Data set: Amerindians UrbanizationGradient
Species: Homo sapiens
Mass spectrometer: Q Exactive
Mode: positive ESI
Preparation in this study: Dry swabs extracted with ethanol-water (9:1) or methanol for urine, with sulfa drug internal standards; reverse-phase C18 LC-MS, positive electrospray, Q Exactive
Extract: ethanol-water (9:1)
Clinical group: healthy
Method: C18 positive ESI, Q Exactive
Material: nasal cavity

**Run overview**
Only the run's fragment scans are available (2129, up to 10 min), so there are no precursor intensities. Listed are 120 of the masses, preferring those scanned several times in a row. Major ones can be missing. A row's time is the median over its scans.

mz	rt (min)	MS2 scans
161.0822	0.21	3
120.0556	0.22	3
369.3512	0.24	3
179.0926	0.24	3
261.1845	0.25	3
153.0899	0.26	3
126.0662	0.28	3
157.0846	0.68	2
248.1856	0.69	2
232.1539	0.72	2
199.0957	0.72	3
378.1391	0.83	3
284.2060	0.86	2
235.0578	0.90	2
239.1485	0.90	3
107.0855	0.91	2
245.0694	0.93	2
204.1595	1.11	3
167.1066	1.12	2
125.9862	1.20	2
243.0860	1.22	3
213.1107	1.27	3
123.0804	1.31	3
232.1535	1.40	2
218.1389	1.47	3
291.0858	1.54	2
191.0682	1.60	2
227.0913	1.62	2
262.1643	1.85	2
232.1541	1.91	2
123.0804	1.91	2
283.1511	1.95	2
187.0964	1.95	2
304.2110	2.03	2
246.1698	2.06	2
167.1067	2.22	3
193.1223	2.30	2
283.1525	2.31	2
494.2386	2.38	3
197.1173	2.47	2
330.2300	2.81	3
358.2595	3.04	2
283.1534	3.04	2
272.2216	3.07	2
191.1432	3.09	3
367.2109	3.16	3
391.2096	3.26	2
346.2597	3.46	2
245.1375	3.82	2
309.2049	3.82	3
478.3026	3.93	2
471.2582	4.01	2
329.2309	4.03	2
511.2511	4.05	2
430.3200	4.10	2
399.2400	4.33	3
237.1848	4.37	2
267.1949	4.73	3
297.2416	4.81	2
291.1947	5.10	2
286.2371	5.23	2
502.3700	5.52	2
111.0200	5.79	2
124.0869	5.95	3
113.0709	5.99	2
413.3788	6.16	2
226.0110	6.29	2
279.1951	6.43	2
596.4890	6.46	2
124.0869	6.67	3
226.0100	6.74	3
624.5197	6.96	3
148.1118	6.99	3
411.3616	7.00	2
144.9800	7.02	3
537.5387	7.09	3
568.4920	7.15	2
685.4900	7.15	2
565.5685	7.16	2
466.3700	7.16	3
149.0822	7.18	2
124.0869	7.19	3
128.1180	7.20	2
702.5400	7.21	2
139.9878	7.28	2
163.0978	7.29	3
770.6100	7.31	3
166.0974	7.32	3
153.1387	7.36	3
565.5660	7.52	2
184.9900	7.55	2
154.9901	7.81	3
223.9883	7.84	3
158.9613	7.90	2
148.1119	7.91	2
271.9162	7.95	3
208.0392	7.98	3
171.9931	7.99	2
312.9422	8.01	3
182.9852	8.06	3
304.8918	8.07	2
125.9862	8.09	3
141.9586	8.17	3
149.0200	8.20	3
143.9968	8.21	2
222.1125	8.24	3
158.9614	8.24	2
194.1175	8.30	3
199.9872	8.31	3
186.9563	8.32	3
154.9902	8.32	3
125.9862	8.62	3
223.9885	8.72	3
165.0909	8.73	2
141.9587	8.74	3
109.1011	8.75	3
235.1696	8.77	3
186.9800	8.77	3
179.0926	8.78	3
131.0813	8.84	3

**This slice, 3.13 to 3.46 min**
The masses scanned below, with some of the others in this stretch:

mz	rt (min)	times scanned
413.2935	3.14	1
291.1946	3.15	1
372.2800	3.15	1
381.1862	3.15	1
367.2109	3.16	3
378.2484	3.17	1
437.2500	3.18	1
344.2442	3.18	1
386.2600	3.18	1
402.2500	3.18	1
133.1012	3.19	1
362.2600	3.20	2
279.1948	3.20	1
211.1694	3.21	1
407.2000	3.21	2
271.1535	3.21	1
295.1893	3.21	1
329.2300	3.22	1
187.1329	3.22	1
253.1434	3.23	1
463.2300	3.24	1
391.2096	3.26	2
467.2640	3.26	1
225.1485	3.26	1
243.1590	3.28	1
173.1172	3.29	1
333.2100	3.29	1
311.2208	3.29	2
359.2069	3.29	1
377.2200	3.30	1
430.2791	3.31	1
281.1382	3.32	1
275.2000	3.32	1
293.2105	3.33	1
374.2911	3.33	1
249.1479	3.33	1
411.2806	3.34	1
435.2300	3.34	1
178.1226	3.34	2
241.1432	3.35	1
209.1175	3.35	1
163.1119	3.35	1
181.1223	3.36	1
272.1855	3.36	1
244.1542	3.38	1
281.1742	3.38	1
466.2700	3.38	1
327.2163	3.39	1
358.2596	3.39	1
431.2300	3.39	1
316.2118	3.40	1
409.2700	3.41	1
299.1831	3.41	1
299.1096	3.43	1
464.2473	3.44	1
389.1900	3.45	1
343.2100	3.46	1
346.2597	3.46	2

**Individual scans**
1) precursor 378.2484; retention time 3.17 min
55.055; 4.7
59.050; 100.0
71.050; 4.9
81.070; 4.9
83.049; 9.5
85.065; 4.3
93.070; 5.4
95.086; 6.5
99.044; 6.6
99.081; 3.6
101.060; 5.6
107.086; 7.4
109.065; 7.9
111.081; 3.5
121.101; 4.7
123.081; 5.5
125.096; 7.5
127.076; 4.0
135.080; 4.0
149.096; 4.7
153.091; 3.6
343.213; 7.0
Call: C18H36NO7+; most likely C18H32O7 as [M+NH4]+. No structure assigned.
Peaks:
- 343.213 C18H31O6+ loss of H2O + NH3
- 149.096 C10H13O+
- 109.065 C7H9O+
- 107.086 C8H11+
- 101.060 C5H9O2+
- 99.044 C5H7O2+
- 95.086 C7H11+
- 93.070 C7H9+
- 85.065 C5H9O+
- 83.049 C5H7O+
- 81.070 C6H9+
- 71.050 C4H7O+
- 59.050 C3H7O+
- 55.055 C4H7+

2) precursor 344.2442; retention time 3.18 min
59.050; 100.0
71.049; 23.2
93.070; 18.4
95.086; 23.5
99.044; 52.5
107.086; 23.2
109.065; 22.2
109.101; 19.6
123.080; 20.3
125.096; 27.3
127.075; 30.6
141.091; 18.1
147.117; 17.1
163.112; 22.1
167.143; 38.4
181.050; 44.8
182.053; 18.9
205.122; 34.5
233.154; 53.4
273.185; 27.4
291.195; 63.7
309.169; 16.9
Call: C18H34NO5+; most likely C18H30O5 as [M+NH4]+. No structure assigned.
Peaks:
- 291.195 C18H27O3+ loss of 2 H2O + NH3
- 273.185 C18H25O2+
- 233.154 C15H21O2+
- 181.050 C9H9O4+
- 167.143 C11H19O+
- 163.112 C11H15O+
- 147.117 C11H15+
- 141.091 C8H13O2+
- 127.075 C7H11O2+
- 109.101 C8H13+
- 109.065 C7H9O+
- 107.086 C8H11+
- 99.044 C5H7O2+
- 95.086 C7H11+
- 93.070 C7H9+
- 71.049 C4H7O+
- 59.050 C3H7O+

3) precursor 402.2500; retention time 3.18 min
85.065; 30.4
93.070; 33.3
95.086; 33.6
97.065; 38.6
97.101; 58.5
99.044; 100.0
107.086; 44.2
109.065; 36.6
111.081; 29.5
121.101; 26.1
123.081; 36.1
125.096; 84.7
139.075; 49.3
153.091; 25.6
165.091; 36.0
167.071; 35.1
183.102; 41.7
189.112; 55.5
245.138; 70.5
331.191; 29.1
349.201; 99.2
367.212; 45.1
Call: C20H36NO7+; most likely C20H32O7 as [M+NH4]+. No structure assigned.
Peaks:
- 367.212 C20H31O6+ loss of H2O + NH3
- 349.201 C20H29O5+ loss of 2 H2O + NH3
- 331.191 C20H27O4+
- 245.138 C12H21O5+
- 189.112 C9H17O4+
- 183.102 C10H15O3+
- 167.071 C9H11O3+
- 165.091 C10H13O2+
- 153.091 C9H13O2+
- 139.075 C8H11O2+
- 111.081 C7H11O+
- 109.065 C7H9O+
- 107.086 C8H11+
- 99.044 C5H7O2+
- 97.101 C7H13+
- 97.065 C6H9O+
- 95.086 C7H11+
- 93.070 C7H9+
- 85.065 C5H9O+

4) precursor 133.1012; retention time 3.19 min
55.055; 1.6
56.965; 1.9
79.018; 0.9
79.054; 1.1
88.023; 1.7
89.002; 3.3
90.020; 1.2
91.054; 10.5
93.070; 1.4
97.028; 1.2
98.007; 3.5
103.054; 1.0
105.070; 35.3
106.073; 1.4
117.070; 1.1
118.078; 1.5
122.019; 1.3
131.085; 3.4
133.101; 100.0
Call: Ion formula C10H13+; adduct and structure open.
Peaks:
- 105.070 C8H9+ loss of C2H4
- 91.054 C7H7+ loss of C3H6
- 55.055 C4H7+ loss of C6H6

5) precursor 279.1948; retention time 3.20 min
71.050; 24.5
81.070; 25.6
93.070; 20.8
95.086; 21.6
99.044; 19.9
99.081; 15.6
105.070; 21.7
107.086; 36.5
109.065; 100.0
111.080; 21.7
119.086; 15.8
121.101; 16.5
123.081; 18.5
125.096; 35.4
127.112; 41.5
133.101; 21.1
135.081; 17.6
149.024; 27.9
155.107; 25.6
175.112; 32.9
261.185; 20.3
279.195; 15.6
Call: Ion formula C17H27O3+; adduct and structure open.
Peaks:
- 279.195 C17H27O3+ (precursor)
- 261.185 C17H25O2+ loss of H2O
- 175.112 C12H15O+
- 155.107 C9H15O2+
- 127.112 C8H15O+
- 119.086 C9H11+
- 111.080 C7H11O+
- 109.065 C7H9O+
- 107.086 C8H11+
- 105.070 C8H9+
- 99.081 C6H11O+
- 99.044 C5H7O2+
- 95.086 C7H11+
- 93.070 C7H9+
- 81.070 C6H9+
- 71.050 C4H7O+

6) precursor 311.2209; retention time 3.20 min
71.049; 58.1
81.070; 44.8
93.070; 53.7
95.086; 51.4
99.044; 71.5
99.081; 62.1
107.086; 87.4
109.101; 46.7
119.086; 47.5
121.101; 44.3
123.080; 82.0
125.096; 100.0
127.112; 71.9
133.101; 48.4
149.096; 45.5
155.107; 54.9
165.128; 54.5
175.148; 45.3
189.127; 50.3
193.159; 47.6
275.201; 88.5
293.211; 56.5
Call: Ion formula C18H31O4+; adduct and structure open.
Peaks:
- 293.211 C18H29O3+ loss of H2O
- 275.201 C18H27O2+ loss of 2 H2O
- 193.159 C13H21O+
- 175.148 C13H19+
- 165.128 C11H17O+
- 155.107 C9H15O2+
- 149.096 C10H13O+
- 127.112 C8H15O+
- 119.086 C9H11+
- 109.101 C8H13+
- 107.086 C8H11+
- 99.081 C6H11O+
- 99.044 C5H7O2+
- 95.086 C7H11+
- 93.070 C7H9+
- 81.070 C6H9+
- 71.049 C4H7O+

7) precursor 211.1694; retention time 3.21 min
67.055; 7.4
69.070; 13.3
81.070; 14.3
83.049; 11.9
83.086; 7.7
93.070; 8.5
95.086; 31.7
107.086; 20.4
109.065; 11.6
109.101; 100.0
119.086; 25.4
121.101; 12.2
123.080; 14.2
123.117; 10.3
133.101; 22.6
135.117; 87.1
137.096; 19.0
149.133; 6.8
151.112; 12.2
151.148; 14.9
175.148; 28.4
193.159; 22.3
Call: Ion formula C13H23O2+; adduct and structure open.
Peaks:
- 193.159 C13H21O+ loss of H2O
- 175.148 C13H19+ loss of 2 H2O
- 151.148 C11H19+ loss of C2H4O2
- 151.112 C10H15O+ loss of C3H8O
- 149.133 C11H17+ loss of C2H6O2
- 137.096 C9H13O+ loss of C4H10O
- 135.117 C10H15+ loss of C3H8O2
- 123.117 C9H15+ loss of C4H8O2
- 109.101 C8H13+
- 109.065 C7H9O+
- 107.086 C8H11+
- 95.086 C7H11+
- 93.070 C7H9+
- 83.086 C6H11+
- 83.049 C5H7O+
- 81.070 C6H9+
- 69.070 C5H9+
- 67.055 C5H7+

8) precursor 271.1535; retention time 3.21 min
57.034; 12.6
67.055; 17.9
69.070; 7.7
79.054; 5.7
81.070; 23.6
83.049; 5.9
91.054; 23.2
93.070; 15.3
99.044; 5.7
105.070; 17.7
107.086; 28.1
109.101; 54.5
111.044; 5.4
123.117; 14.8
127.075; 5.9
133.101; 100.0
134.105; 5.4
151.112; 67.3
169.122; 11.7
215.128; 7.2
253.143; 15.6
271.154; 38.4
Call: Ion formula C14H23O5+; adduct and structure open.
Peaks:
- 271.154 C14H23O5+ (precursor)
- 253.143 C14H21O4+ loss of H2O
- 215.128 C11H19O4+ loss of C3H4O
- 169.122 C10H17O2+
- 151.112 C10H15O+
- 127.075 C7H11O2+
- 123.117 C9H15+
- 111.044 C6H7O2+
- 109.101 C8H13+
- 107.086 C8H11+
- 105.070 C8H9+
- 99.044 C5H7O2+
- 93.070 C7H9+
- 91.054 C7H7+
- 83.049 C5H7O+
- 81.070 C6H9+
- 79.054 C6H7+
- 69.070 C5H9+
- 67.055 C5H7+
- 57.034 C3H5O+

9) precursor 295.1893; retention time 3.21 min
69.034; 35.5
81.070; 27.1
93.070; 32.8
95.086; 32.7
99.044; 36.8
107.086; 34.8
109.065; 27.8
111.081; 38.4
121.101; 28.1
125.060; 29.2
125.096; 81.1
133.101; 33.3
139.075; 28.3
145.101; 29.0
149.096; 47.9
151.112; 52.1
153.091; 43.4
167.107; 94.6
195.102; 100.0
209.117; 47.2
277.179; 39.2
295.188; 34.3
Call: Ion formula C17H27O4+; adduct and structure open.
Peaks:
- 295.188 C17H27O4+ (precursor)
- 277.179 C17H25O3+ loss of H2O
- 209.117 C12H17O3+ loss of C5H10O
- 195.102 C11H15O3+
- 167.107 C10H15O2+
- 153.091 C9H13O2+
- 151.112 C10H15O+
- 149.096 C10H13O+
- 145.101 C11H13+
- 139.075 C8H11O2+
- 125.060 C7H9O2+
- 111.081 C7H11O+
- 109.065 C7H9O+
- 107.086 C8H11+
- 99.044 C5H7O2+
- 95.086 C7H11+
- 93.070 C7H9+
- 81.070 C6H9+
- 69.034 C4H5O+

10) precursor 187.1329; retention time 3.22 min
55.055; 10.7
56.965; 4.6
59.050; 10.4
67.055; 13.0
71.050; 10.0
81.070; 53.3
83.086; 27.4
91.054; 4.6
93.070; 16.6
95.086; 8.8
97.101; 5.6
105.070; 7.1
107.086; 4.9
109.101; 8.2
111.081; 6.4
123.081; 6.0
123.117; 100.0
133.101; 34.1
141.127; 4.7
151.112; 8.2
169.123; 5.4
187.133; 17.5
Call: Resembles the [M+H]+ spectrum of 3-hydroxy-8-undecenoic acid (CCC=CCCCCC(O)CC(=O)O, m/z 201.1485); the precursor differs by -CH2. (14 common, 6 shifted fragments) Ion C10H19O3+, neutral C10H18O3. The link is tentative.
Peaks:
- 187.133 C10H19O3+ (precursor)
- 169.123 C10H17O2+ loss of H2O
- 151.112 C10H15O+ loss of 2 H2O
- 141.127 C9H17O+ loss of CH2O2
- 123.117 C9H15+ loss of CH2O2 + H2O
- 109.101 C8H13+ loss of C2H6O3
- 107.086 C8H11+
- 105.070 C8H9+
- 97.101 C7H13+ loss of C3H6O3
- 95.086 C7H11+ loss of C3H8O3
- 93.070 C7H9+
- 91.054 C7H7+
- 83.086 C6H11+
- 81.070 C6H9+
- 71.050 C4H7O+
- 67.055 C5H7+
- 59.050 C3H7O+
- 55.055 C4H7+

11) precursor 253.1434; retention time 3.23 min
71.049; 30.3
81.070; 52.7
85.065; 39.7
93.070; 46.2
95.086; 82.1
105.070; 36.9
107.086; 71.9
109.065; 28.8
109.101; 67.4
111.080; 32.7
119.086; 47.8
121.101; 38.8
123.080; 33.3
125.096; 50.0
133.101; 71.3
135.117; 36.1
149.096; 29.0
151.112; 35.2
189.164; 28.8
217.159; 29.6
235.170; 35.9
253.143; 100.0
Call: Ion formula C14H21O4+; adduct and structure open.
Peaks:
- 253.143 C14H21O4+ (precursor)
- 151.112 C10H15O+
- 149.096 C10H13O+
- 135.117 C10H15+
- 119.086 C9H11+
- 111.080 C7H11O+
- 109.101 C8H13+
- 109.065 C7H9O+
- 107.086 C8H11+
- 105.070 C8H9+
- 95.086 C7H11+
- 93.070 C7H9+
- 85.065 C5H9O+
- 81.070 C6H9+
- 71.049 C4H7O+

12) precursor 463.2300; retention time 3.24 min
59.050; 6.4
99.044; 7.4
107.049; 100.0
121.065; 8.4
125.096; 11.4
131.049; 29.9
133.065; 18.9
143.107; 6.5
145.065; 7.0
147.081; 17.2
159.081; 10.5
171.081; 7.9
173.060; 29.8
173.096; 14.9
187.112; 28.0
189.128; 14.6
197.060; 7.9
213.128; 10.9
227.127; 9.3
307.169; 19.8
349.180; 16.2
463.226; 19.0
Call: Tentative: 2-[1,7-bis(4-hydroxyphenyl)heptan-3-yloxy]-6-(hydroxymethyl)oxane-3,4,5-triol (C25H34O8, [M+H]+), OCC1OC(OC(CCCCc2ccc(O)cc2)CCc2ccc(O)cc2)C(O)C(O)C1O, or a close isomer. Belongs to Phenylpropanoids and polyketides / Diarylheptanoids.
Peaks:
- 349.180 C23H25O3+
- 213.128 C15H17O+
- 197.060 C13H9O2+
- 189.128 C13H17O+
- 187.112 C13H15O+
- 173.096 C12H13O+
- 173.060 C11H9O2+
- 171.081 C12H11O+
- 159.081 C11H11O+
- 147.081 C10H11O+
- 145.065 C10H9O+
- 133.065 C9H9O+
- 131.049 C9H7O+
- 121.065 C8H9O+
- 107.049 C7H7O+

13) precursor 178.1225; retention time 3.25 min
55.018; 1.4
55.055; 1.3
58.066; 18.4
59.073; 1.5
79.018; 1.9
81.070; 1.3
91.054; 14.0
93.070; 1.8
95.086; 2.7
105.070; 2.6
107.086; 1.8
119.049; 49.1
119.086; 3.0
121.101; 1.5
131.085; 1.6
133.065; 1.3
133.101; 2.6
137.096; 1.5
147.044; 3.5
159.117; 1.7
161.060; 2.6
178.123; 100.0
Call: Ion formula C11H16NO+; adduct and structure open.
Peaks:
- 178.123 C11H16NO+ (precursor)
- 119.086 C9H11+ loss of C2H5NO
- 119.049 C8H7O+ loss of C3H9N
- 105.070 C8H9+ loss of C3H7NO
- 95.086 C7H11+ loss of C4H5NO
- 91.054 C7H7+ loss of C4H9NO
- 58.066 C3H8N+
Possible structures for C11H16NO [M]+ (probability):
- (2-formylphenyl)methyl-trimethylazanium, C[N+](C)(C)Cc1ccccc1C=O, p=0.16
- trimethyl(phenacyl)azanium, C[N+](C)(C)CC(=O)c1ccccc1, p=0.09
- (3-formylphenyl)methyl-trimethylazanium, C[N+](C)(C)Cc1cccc(C=O)c1, p=0.06
- other, p=0.69

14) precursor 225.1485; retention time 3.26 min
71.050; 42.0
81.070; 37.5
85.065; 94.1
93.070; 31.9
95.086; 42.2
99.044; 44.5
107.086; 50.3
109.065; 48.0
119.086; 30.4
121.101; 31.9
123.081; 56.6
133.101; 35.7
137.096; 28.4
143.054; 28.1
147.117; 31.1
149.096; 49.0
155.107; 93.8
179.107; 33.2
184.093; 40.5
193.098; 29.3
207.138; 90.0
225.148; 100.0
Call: Ion formula C13H21O3+; adduct and structure open.
Peaks:
- 225.148 C13H21O3+ (precursor)
- 207.138 C13H19O2+ loss of H2O
- 179.107 C11H15O2+ loss of C2H6O
- 155.107 C9H15O2+ loss of C4H6O
- 149.096 C10H13O+ loss of C3H8O2
- 147.117 C11H15+ loss of C2H6O3
- 137.096 C9H13O+ loss of C4H8O2
- 119.086 C9H11+
- 109.065 C7H9O+
- 107.086 C8H11+
- 99.044 C5H7O2+
- 95.086 C7H11+
- 93.070 C7H9+
- 85.065 C5H9O+
- 81.070 C6H9+
- 71.050 C4H7O+

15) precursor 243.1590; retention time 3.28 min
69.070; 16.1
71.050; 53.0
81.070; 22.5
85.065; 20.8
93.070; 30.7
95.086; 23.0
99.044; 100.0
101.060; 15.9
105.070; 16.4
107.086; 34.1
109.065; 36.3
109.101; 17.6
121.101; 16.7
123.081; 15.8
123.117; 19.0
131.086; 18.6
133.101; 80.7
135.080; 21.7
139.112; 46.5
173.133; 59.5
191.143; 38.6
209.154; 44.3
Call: C13H23O4+; most likely C13H22O4 as [M+H]+. No structure assigned.
Peaks:
- 139.112 C9H15O+
- 131.086 C10H11+
- 123.117 C9H15+
- 109.101 C8H13+
- 109.065 C7H9O+
- 107.086 C8H11+
- 105.070 C8H9+
- 101.060 C5H9O2+
- 99.044 C5H7O2+
- 95.086 C7H11+
- 93.070 C7H9+
- 85.065 C5H9O+
- 81.070 C6H9+
- 71.050 C4H7O+
- 69.070 C5H9+

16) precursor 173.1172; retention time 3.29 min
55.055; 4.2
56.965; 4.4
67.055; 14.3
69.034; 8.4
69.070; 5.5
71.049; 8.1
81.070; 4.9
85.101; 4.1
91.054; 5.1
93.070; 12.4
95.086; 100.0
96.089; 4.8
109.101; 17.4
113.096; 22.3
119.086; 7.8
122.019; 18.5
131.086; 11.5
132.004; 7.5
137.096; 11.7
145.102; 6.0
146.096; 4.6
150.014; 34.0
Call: C9H17O3+; most likely C9H16O3 as [M+H]+. No structure assigned.
Peaks:
- 137.096 C9H13O+ loss of 2 H2O
- 119.086 C9H11+ loss of 3 H2O
- 113.096 C7H13O+ loss of C2H4O2
- 109.101 C8H13+ loss of CH2O2 + H2O
- 95.086 C7H11+ loss of C2H6O3
- 93.070 C7H9+
- 91.054 C7H7+
- 85.101 C6H13+ loss of C3H4O3
- 81.070 C6H9+ loss of C3H8O3
- 71.049 C4H7O+
- 69.070 C5H9+
- 69.034 C4H5O+
- 67.055 C5H7+
- 55.055 C4H7+

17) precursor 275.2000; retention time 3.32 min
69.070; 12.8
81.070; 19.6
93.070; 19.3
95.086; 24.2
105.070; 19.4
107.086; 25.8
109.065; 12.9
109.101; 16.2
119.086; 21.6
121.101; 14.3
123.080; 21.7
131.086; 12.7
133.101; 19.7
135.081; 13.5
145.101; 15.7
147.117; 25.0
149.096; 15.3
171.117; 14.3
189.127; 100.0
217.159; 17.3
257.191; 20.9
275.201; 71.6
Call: Ion formula C18H27O2+; adduct and structure open.
Peaks:
- 275.201 C18H27O2+ (precursor)
- 257.191 C18H25O+ loss of H2O
- 217.159 C15H21O+ loss of C3H6O
- 189.127 C13H17O+ loss of C5H10O
- 171.117 C13H15+
- 149.096 C10H13O+
- 147.117 C11H15+
- 145.101 C11H13+
- 131.086 C10H11+
- 119.086 C9H11+
- 109.101 C8H13+
- 109.065 C7H9O+
- 107.086 C8H11+
- 105.070 C8H9+
- 95.086 C7H11+
- 93.070 C7H9+
- 81.070 C6H9+
- 69.070 C5H9+

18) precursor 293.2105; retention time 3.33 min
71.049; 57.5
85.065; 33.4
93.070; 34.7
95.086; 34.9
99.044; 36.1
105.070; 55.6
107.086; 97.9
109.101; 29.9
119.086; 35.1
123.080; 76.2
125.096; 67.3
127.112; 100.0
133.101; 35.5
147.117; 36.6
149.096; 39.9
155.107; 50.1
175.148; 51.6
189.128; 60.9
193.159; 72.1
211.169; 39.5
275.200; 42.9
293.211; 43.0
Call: Ion formula C18H29O3+; adduct and structure open.
Peaks:
- 293.211 C18H29O3+ (precursor)
- 275.200 C18H27O2+ loss of H2O
- 211.169 C13H23O2+ loss of C5H6O
- 193.159 C13H21O+
- 189.128 C13H17O+
- 175.148 C13H19+
- 155.107 C9H15O2+
- 149.096 C10H13O+
- 147.117 C11H15+
- 127.112 C8H15O+
- 119.086 C9H11+
- 109.101 C8H13+
- 107.086 C8H11+
- 105.070 C8H9+
- 99.044 C5H7O2+
- 95.086 C7H11+
- 93.070 C7H9+
- 85.065 C5H9O+
- 71.049 C4H7O+

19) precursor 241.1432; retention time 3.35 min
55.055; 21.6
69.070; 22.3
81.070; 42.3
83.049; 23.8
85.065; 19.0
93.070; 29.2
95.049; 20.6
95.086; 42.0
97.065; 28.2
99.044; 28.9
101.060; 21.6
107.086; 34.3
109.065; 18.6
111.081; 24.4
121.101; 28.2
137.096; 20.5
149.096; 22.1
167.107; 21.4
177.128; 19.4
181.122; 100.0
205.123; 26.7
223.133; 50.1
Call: C13H21O4+; most likely C13H20O4 as [M+H]+. No structure assigned.
Peaks:
- 223.133 C13H19O3+ loss of H2O
- 205.123 C13H17O2+ loss of 2 H2O
- 181.122 C11H17O2+ loss of C2H4O2
- 177.128 C12H17O+ loss of CH2O2 + H2O
- 167.107 C10H15O2+ loss of C3H6O2
- 149.096 C10H13O+ loss of C3H8O3
- 137.096 C9H13O+
- 111.081 C7H11O+
- 109.065 C7H9O+
- 107.086 C8H11+
- 101.060 C5H9O2+
- 99.044 C5H7O2+
- 97.065 C6H9O+
- 95.086 C7H11+
- 95.049 C6H7O+
- 93.070 C7H9+
- 85.065 C5H9O+
- 83.049 C5H7O+
- 81.070 C6H9+
- 69.070 C5H9+
- 55.055 C4H7+

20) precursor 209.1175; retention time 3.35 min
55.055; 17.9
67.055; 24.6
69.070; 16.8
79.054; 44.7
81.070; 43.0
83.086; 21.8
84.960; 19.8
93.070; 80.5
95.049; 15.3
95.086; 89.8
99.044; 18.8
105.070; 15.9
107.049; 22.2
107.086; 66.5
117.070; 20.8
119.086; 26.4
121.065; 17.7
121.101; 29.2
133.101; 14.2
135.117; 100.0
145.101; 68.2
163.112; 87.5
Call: Ion formula C12H17O3+; adduct and structure open.
Peaks:
- 163.112 C11H15O+ loss of CH2O2
- 145.101 C11H13+ loss of CH2O2 + H2O
- 135.117 C10H15+ loss of C2H2O3
- 121.065 C8H9O+ loss of C4H8O2
- 119.086 C9H11+ loss of C3H6O3
- 117.070 C9H9+ loss of C3H8O3
- 107.086 C8H11+
- 107.049 C7H7O+
- 105.070 C8H9+
- 99.044 C5H7O2+
- 95.086 C7H11+
- 95.049 C6H7O+
- 93.070 C7H9+
- 83.086 C6H11+
- 81.070 C6H9+
- 79.054 C6H7+
- 69.070 C5H9+
- 67.055 C5H7+
- 55.055 C4H7+

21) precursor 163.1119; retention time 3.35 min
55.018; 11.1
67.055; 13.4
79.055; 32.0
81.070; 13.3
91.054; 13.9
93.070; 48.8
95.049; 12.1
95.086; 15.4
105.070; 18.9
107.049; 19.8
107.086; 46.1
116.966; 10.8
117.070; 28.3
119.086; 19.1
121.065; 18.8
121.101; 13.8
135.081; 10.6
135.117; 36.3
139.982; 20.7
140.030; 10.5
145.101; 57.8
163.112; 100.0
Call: Ion formula C11H15O+; adduct and structure open.
Peaks:
- 163.112 C11H15O+ (precursor)
- 145.101 C11H13+ loss of H2O
- 135.117 C10H15+ loss of CO
- 121.065 C8H9O+ loss of C3H6
- 119.086 C9H11+ loss of C2H4O
- 117.070 C9H9+ loss of C2H6O
- 107.086 C8H11+ loss of C3H4O
- 107.049 C7H7O+ loss of C4H8
- 105.070 C8H9+ loss of C3H6O
- 95.086 C7H11+ loss of C4H4O
- 95.049 C6H7O+ loss of C5H8
- 93.070 C7H9+ loss of C4H6O
- 91.054 C7H7+ loss of C4H8O
- 81.070 C6H9+ loss of C5H6O
- 79.055 C6H7+ loss of C5H8O
- 67.055 C5H7+ loss of C6H8O
- 55.018 C3H3O+

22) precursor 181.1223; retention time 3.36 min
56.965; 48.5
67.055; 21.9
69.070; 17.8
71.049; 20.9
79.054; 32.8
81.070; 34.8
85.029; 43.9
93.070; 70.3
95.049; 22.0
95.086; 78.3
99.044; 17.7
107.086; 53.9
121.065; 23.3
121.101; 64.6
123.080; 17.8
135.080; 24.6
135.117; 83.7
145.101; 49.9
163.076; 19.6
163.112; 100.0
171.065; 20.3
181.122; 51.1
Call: Ion formula C11H17O2+; adduct and structure open.
Peaks:
- 181.122 C11H17O2+ (precursor)
- 163.112 C11H15O+ loss of H2O
- 145.101 C11H13+ loss of 2 H2O
- 135.117 C10H15+ loss of CH2O2
- 121.065 C8H9O+ loss of C3H8O
- 107.086 C8H11+ loss of C3H6O2
- 99.044 C5H7O2+ loss of C6H10
- 95.086 C7H11+ loss of C4H6O2
- 95.049 C6H7O+ loss of C5H10O
- 93.070 C7H9+ loss of C4H8O2
- 85.029 C4H5O2+ loss of C7H12
- 81.070 C6H9+
- 79.054 C6H7+
- 71.049 C4H7O+
- 69.070 C5H9+
- 67.055 C5H7+

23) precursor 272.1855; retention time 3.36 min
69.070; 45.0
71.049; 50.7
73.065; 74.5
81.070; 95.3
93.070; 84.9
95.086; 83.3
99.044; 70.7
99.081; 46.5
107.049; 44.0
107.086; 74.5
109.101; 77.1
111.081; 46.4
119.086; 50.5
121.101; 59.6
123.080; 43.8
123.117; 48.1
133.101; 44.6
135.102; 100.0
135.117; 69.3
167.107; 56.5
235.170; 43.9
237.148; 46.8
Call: Ion formula C14H26NO4+; adduct and structure open.
Peaks:
- 237.148 C14H21O3+ loss of H2O + NH3
- 167.107 C10H15O2+
- 135.117 C10H15+
- 135.102 C6H15O3+
- 123.117 C9H15+
- 119.086 C9H11+
- 111.081 C7H11O+
- 109.101 C8H13+
- 107.086 C8H11+
- 107.049 C7H7O+
- 99.081 C6H11O+
- 99.044 C5H7O2+
- 95.086 C7H11+
- 93.070 C7H9+
- 81.070 C6H9+
- 73.065 C4H9O+
- 71.049 C4H7O+
- 69.070 C5H9+

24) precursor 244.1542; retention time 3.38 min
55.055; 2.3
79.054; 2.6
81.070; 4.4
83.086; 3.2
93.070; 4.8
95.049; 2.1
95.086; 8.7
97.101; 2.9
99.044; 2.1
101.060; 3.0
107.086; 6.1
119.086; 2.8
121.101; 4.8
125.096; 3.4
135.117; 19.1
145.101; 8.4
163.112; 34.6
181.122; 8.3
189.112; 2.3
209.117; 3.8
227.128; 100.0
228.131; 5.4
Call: Ion formula C12H22NO4+; adduct and structure open.
Peaks:
- 227.128 C12H19O4+ loss of NH3
- 181.122 C11H17O2+ loss of CH5NO2
- 163.112 C11H15O+
- 145.101 C11H13+
- 135.117 C10H15+
- 107.086 C8H11+
- 95.086 C7H11+
- 93.070 C7H9+
- 81.070 C6H9+

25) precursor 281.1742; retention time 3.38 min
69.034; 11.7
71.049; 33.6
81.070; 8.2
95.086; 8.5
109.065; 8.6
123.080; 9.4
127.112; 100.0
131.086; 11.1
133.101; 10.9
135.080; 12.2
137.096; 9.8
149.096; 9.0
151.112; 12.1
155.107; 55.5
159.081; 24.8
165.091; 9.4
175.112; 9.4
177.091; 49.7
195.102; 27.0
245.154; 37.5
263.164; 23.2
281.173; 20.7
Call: Ion formula C16H25O4+; adduct and structure open.
Peaks:
- 281.173 C16H25O4+ (precursor)
- 263.164 C16H23O3+ loss of H2O
- 245.154 C16H21O2+ loss of 2 H2O
- 195.102 C11H15O3+ loss of C5H10O
- 177.091 C11H13O2+
- 175.112 C12H15O+
- 165.091 C10H13O2+
- 155.107 C9H15O2+
- 151.112 C10H15O+
- 149.096 C10H13O+
- 137.096 C9H13O+
- 131.086 C10H11+
- 127.112 C8H15O+
- 109.065 C7H9O+
- 95.086 C7H11+
- 81.070 C6H9+
- 71.049 C4H7O+
- 69.034 C4H5O+

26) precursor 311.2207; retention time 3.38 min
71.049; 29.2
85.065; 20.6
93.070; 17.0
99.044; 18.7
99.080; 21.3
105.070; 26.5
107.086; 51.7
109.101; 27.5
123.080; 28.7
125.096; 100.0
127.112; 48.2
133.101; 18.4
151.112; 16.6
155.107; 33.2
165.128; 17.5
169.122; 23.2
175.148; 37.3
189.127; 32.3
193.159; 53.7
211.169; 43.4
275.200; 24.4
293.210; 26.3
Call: Ion formula C18H31O4+; adduct and structure open.
Peaks:
- 293.210 C18H29O3+ loss of H2O
- 275.200 C18H27O2+ loss of 2 H2O
- 211.169 C13H23O2+
- 193.159 C13H21O+
- 175.148 C13H19+
- 169.122 C10H17O2+
- 165.128 C11H17O+
- 155.107 C9H15O2+
- 151.112 C10H15O+
- 127.112 C8H15O+
- 109.101 C8H13+
- 107.086 C8H11+
- 105.070 C8H9+
- 99.080 C6H11O+
- 99.044 C5H7O2+
- 93.070 C7H9+
- 85.065 C5H9O+
- 71.049 C4H7O+

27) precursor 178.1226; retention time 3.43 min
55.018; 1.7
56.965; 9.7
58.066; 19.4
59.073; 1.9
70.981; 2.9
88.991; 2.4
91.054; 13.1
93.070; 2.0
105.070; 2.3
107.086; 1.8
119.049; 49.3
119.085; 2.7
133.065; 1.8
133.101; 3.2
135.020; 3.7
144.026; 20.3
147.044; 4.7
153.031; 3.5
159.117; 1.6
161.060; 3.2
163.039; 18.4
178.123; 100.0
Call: Ion formula C11H16NO+; adduct and structure open.
Peaks:
- 178.123 C11H16NO+ (precursor)
- 119.085 C9H11+ loss of C2H5NO
- 119.049 C8H7O+ loss of C3H9N
- 105.070 C8H9+ loss of C3H7NO
- 93.070 C7H9+ loss of C4H7NO
- 91.054 C7H7+ loss of C4H9NO
- 58.066 C3H8N+
Possible structures for C11H16NO [M]+ (probability):
- (2-formylphenyl)methyl-trimethylazanium, C[N+](C)(C)Cc1ccccc1C=O, p=0.16
- trimethyl(phenacyl)azanium, C[N+](C)(C)CC(=O)c1ccccc1, p=0.09
- (3-formylphenyl)methyl-trimethylazanium, C[N+](C)(C)Cc1cccc(C=O)c1, p=0.06
- other, p=0.69

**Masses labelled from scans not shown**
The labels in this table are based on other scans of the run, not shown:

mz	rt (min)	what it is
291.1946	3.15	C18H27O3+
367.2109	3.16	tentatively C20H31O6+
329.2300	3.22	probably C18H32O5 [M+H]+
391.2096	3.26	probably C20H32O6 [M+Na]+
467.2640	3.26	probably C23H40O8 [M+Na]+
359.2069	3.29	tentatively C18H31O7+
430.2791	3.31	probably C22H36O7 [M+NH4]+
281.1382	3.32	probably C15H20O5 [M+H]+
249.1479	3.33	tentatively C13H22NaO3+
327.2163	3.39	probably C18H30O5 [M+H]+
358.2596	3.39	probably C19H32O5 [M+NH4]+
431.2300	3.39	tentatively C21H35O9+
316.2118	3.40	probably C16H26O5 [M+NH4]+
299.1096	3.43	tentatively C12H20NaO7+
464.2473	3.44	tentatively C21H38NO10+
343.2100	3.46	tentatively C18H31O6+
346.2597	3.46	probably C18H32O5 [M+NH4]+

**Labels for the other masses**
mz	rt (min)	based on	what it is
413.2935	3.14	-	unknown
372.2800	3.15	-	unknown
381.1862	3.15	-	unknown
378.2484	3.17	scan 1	probably C18H32O7 [M+NH4]+
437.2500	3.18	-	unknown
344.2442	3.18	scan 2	probably C18H30O5 [M+NH4]+
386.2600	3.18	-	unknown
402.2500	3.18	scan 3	probably C20H32O7 [M+NH4]+
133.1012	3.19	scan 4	C10H13+
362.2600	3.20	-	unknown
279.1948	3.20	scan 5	C17H27O3+
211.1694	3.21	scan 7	C13H23O2+
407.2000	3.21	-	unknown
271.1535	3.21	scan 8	C14H23O5+
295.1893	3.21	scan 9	C17H27O4+
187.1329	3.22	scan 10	probably C10H18O3 [M+H]+
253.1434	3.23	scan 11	C14H21O4+
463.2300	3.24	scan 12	tentatively 2-[1,7-bis(4-hydroxyphenyl)heptan-3-yloxy]-6-(hydroxymethyl)oxane-3,4,5-triol or an isomer, C25H34O8 [M+H]+
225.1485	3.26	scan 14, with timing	probably [M+H-H2O]+ of the molecule that gives 243.1590 (C13H22O4)
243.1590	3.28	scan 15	probably C13H22O4 [M+H]+
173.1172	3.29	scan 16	probably C9H16O3 [M+H]+
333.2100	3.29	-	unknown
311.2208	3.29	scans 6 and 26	C18H31O4+
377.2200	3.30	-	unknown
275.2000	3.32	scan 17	C18H27O2+
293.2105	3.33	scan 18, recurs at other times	C18H29O3+ (perhaps background, or a peak's tail)
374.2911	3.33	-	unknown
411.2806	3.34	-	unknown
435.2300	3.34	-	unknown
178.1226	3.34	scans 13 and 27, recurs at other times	C11H16NO+ (perhaps background, or a peak's tail)
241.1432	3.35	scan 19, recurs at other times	probably C13H20O4 [M+H]+ (perhaps background, or a peak's tail)
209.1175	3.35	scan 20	C12H17O3+
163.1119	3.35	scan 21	C11H15O+
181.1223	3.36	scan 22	C11H17O2+
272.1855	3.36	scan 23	C14H26NO4+
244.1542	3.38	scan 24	C12H22NO4+
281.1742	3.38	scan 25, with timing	probably [M+H-H2O]+ of the molecule that gives 316.2118 (C16H26O5)
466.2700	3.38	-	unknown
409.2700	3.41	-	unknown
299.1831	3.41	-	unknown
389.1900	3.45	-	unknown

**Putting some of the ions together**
- At 3.28 min, 2 masses probably come from one molecule, C13H22O4: 243.1590 [M+H]+ and 225.1485 [M+H-H2O]+.
- At 3.40 min, 2 masses probably come from one molecule, C16H26O5: 316.2118 [M+NH4]+ and 281.1742 [M+H-H2O]+.